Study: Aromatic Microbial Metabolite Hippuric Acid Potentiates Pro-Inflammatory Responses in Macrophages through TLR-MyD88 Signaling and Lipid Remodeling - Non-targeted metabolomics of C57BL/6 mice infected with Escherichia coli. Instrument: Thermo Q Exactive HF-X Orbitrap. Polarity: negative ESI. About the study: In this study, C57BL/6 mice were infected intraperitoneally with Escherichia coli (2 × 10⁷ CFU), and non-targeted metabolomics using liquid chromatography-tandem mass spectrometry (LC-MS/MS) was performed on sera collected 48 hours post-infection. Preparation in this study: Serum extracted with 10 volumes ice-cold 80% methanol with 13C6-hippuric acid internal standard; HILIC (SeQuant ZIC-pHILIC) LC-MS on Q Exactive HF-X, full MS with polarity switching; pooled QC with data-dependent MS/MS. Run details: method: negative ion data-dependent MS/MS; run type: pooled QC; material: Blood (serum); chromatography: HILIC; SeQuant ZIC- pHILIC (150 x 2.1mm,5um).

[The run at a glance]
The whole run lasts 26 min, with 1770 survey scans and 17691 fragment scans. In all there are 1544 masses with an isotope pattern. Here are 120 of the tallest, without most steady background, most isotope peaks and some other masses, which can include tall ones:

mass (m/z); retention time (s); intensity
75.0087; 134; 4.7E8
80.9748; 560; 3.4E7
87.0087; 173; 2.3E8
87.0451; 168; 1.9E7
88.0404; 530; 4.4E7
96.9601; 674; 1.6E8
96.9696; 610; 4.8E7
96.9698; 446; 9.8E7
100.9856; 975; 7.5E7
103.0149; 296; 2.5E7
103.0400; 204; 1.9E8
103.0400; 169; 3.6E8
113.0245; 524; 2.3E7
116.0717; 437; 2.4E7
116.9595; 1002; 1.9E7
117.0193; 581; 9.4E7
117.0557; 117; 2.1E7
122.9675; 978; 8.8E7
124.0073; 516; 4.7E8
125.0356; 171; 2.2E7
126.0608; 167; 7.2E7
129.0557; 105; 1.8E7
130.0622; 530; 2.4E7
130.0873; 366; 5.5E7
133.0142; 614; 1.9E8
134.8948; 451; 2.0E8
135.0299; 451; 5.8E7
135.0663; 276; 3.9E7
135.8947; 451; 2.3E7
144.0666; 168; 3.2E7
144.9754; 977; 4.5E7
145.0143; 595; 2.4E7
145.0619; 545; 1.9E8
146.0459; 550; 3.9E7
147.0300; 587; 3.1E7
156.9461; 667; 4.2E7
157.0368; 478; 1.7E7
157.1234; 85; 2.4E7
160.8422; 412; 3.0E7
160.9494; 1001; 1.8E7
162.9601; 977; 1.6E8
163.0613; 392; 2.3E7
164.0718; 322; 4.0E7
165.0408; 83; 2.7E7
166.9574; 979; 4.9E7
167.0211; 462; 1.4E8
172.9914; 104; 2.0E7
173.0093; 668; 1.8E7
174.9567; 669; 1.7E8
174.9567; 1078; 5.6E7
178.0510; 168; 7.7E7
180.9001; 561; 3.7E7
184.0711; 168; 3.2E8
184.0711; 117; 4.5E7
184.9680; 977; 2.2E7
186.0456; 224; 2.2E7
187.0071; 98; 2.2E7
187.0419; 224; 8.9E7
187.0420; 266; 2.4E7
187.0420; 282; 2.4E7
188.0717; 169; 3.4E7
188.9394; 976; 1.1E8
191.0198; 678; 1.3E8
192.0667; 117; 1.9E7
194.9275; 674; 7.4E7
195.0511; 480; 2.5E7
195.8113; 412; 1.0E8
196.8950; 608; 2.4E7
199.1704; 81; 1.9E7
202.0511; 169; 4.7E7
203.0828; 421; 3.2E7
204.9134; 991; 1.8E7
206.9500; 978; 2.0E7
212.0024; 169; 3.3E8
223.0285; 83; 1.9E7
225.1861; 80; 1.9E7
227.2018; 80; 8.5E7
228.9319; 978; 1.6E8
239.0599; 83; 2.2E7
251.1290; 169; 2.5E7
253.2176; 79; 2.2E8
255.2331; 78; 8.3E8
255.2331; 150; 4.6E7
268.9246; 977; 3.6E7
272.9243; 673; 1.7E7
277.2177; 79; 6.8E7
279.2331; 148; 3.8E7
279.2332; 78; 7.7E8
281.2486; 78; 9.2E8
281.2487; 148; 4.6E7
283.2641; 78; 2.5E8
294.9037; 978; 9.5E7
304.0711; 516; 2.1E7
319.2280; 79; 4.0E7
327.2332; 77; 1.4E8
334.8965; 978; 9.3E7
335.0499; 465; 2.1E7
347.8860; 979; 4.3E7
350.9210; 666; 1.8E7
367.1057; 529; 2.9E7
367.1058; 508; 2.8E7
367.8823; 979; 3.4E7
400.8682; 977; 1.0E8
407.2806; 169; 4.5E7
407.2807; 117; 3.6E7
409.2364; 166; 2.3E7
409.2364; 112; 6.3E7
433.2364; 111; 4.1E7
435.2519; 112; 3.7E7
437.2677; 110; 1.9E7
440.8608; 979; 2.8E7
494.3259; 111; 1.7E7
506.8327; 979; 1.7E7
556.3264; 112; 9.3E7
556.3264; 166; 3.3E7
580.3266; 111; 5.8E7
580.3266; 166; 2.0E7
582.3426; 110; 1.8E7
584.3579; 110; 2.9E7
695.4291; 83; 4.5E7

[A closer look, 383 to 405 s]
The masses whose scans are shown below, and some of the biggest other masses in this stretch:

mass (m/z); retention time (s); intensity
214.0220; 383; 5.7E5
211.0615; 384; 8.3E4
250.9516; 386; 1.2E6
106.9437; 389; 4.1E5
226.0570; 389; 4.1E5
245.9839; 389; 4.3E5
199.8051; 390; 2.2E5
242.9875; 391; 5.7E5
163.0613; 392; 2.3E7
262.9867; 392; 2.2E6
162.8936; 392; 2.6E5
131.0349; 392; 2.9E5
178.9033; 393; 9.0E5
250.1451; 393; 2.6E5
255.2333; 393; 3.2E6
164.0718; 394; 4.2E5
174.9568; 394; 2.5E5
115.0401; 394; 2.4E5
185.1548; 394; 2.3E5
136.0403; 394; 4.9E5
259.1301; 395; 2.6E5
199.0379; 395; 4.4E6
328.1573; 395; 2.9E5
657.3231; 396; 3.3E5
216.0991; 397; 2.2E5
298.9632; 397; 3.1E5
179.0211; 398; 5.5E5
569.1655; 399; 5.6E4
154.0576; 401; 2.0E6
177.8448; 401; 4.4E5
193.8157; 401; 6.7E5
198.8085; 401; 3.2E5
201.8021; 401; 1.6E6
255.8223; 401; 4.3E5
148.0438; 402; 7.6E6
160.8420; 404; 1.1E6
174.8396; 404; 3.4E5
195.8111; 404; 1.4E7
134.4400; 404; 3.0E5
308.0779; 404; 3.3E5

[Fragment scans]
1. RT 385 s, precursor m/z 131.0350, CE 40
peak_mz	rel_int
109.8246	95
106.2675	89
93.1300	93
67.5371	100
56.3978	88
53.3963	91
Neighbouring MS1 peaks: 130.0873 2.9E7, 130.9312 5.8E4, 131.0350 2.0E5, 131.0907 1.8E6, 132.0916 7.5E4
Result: Ion formula C5H7O4-; adduct and structure open. This ion alone may not settle the call. The spectrum may be mixed.

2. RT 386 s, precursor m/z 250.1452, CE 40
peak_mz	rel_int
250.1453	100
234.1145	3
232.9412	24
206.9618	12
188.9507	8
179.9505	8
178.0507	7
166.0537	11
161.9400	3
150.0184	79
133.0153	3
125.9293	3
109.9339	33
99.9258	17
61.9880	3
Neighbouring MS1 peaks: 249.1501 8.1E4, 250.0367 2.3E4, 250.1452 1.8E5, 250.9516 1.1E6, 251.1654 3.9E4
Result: Best ion formula, uncertain: C14H20NO3-. This spectrum alone may not be enough to confirm it.

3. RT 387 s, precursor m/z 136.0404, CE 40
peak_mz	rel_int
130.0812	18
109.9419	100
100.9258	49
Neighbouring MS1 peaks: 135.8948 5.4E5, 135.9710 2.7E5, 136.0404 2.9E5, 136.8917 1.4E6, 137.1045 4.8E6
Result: Best ion formula, uncertain: C7H6NO2-. The spectrum may be mixed.

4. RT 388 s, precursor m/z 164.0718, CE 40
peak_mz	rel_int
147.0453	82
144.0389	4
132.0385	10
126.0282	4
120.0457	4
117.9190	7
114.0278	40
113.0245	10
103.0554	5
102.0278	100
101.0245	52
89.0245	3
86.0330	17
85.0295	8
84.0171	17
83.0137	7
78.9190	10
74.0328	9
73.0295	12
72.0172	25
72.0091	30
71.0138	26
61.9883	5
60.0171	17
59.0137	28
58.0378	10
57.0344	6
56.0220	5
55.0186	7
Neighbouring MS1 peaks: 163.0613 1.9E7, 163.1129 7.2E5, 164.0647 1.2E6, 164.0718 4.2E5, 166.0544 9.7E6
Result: Neutral losses: NH3 to 147.0453. No formula scored well. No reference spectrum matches. The spectrum may be mixed.

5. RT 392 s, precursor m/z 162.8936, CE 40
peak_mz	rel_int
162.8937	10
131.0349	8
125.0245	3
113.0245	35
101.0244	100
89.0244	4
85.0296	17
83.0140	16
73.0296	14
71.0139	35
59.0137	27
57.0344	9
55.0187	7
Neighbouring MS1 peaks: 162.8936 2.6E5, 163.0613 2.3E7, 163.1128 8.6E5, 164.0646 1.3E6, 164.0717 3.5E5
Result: No formula scored well. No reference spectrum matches. The spectrum may be mixed.

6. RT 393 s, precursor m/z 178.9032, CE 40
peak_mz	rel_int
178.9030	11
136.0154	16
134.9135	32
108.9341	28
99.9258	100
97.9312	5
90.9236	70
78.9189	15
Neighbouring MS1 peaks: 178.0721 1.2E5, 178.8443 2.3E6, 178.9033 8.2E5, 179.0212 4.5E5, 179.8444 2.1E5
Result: Likely inorganic or metal-containing ion. The spectrum may be mixed.

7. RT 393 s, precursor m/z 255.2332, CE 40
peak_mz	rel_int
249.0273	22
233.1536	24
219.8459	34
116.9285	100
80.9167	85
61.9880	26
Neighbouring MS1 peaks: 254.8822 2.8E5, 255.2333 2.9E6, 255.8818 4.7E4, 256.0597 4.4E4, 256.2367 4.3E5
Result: Best ion formula, uncertain: C16H31O2-. Some main peaks are unassigned, so the spectrum may be mixed.

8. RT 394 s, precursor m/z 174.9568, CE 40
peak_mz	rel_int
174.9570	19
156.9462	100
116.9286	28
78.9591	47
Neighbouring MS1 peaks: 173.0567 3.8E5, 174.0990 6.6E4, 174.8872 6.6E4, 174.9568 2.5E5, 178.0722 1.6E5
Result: Likely Medronic acid, O=P(O)(O)CP(=O)(O)O (CH6O6P2, [M-H]-). Class: Organic phosphonic acids and derivatives.
Chance of each structure for CH6O6P2 [M-H]-: 0.77 Medronic acid, O=P(O)(O)CP(=O)(O)O; 0.05 [hydroxy(hydroxymethyl)phosphoryl]phosphonic acid, O=P(O)(O)P(=O)(O)CO; 0.18 not listed
Assigned peaks: 78.9591 = O3P- metaphosphate; 156.9462 = CH3O5P2- loss of H2O; 174.9570 = precursor

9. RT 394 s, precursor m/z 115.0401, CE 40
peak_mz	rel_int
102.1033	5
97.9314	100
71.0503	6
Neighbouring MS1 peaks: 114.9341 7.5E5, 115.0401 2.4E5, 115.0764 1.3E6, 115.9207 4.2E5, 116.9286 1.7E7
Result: C5H7O3-; most likely C5H8O3 as [M-H]-. No structure assigned. The spectrum may be mixed.

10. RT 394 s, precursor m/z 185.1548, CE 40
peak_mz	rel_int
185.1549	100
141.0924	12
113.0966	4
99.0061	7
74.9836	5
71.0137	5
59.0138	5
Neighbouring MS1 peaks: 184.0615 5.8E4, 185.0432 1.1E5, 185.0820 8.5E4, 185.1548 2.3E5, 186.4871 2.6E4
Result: C11H21O2-; most likely C11H22O2 as [M-H]-. No structure assigned.
Assigned peaks: 59.0138 = C2H3O2- loss of C9H18; 71.0137 = C3H3O2- loss of C8H18; 113.0966 = C7H13O- loss of C4H8O; 141.0924 = C8H13O2- loss of C3H8; 185.1549 = precursor

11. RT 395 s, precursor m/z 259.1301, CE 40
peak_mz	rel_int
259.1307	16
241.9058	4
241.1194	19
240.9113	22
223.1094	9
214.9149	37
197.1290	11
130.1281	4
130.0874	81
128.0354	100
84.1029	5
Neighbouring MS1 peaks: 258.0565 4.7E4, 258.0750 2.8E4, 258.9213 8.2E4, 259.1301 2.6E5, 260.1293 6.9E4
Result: Ion formula C11H19N2O5-; adduct and structure open. Class: Carboxylic acids and derivatives.
Assigned peaks: 128.0354 = C5H6NO3- loss of C6H13NO2; 130.0874 = C6H12NO2- loss of C5H7NO3; 197.1290 = C10H17N2O2- loss of CH2O3; 223.1094 = C11H15N2O3- loss of 2 H2O; 241.1194 = C11H17N2O4- loss of H2O; 259.1307 = precursor

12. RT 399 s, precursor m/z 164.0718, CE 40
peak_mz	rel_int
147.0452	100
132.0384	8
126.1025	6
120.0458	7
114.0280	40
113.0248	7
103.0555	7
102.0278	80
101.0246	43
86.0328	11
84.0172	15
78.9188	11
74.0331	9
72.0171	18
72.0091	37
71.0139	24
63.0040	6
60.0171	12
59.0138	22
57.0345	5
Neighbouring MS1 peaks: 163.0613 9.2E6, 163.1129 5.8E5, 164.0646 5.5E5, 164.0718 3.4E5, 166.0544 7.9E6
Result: Neutral losses: NH3 to 147.0452. No formula scored well. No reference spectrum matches. The spectrum may be mixed.

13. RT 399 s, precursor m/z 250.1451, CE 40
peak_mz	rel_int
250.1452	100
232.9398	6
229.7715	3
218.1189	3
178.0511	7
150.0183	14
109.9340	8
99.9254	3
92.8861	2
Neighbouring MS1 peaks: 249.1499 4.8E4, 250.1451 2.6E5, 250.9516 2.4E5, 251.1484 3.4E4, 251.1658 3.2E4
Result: Best ion formula, uncertain: C14H20NO3-. This spectrum alone may not be enough to confirm it.

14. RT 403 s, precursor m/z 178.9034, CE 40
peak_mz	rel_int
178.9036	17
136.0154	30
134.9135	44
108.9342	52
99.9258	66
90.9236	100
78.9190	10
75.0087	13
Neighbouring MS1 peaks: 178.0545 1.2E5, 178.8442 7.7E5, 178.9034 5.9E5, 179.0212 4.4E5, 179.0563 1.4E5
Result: Likely inorganic or metal-containing ion. The spectrum may be mixed.

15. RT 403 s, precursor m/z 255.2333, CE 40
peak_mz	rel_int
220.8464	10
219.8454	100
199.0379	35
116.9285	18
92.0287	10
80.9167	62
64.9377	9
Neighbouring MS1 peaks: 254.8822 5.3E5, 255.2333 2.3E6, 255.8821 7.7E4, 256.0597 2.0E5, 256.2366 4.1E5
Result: Best ion formula, uncertain: C16H31O2-. Some main peaks are unassigned, so the spectrum may be mixed.

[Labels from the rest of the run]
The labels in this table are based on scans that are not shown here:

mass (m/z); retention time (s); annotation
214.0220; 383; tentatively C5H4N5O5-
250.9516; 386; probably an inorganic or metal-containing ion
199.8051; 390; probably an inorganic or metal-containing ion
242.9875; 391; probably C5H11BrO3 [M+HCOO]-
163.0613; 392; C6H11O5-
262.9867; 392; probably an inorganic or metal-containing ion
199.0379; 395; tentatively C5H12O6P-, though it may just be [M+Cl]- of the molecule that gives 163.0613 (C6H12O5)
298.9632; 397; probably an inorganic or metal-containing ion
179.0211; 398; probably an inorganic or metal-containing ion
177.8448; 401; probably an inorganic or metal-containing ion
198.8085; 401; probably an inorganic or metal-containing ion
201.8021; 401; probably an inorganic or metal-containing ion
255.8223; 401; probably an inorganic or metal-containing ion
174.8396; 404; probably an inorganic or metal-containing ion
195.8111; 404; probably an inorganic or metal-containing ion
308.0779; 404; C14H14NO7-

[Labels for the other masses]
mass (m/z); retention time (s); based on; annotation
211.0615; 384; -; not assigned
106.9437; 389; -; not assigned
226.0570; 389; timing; probably [M+NO3]- of the molecule that gives 163.0613 (C6H12O5)
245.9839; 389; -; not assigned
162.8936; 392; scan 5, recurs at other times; not assigned (perhaps background, or a peak's tail)
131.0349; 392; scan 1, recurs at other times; probably C5H7O4- (the spectrum may be mixed) (perhaps background, or a peak's tail)
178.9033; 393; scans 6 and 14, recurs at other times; probably an inorganic or metal-containing ion (perhaps background, or a peak's tail)
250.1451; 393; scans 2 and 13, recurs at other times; tentatively C14H20NO3- (perhaps background, or a peak's tail)
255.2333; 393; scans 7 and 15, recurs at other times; tentatively C16H31O2- (the spectrum may be mixed) (perhaps background, or a peak's tail)
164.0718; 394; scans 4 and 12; not assigned
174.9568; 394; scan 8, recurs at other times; likely Medronic acid, CH6O6P2 [M-H]- (perhaps background, or a peak's tail)
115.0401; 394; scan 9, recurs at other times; probably C5H8O3 [M-H]- (the spectrum may be mixed) (perhaps background, or a peak's tail)
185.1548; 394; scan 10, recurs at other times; probably C11H22O2 [M-H]- (perhaps background, or a peak's tail)
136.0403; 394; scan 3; tentatively C7H6NO2- (the spectrum may be mixed)
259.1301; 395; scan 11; C11H19N2O5-
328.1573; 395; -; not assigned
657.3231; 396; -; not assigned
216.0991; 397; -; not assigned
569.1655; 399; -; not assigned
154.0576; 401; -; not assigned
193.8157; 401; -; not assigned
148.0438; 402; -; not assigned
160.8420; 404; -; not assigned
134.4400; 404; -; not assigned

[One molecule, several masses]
- At 392 s, 2 masses probably come from one molecule, C6H12O5: 163.0613 [M-H]- and 226.0570 [M+NO3]-.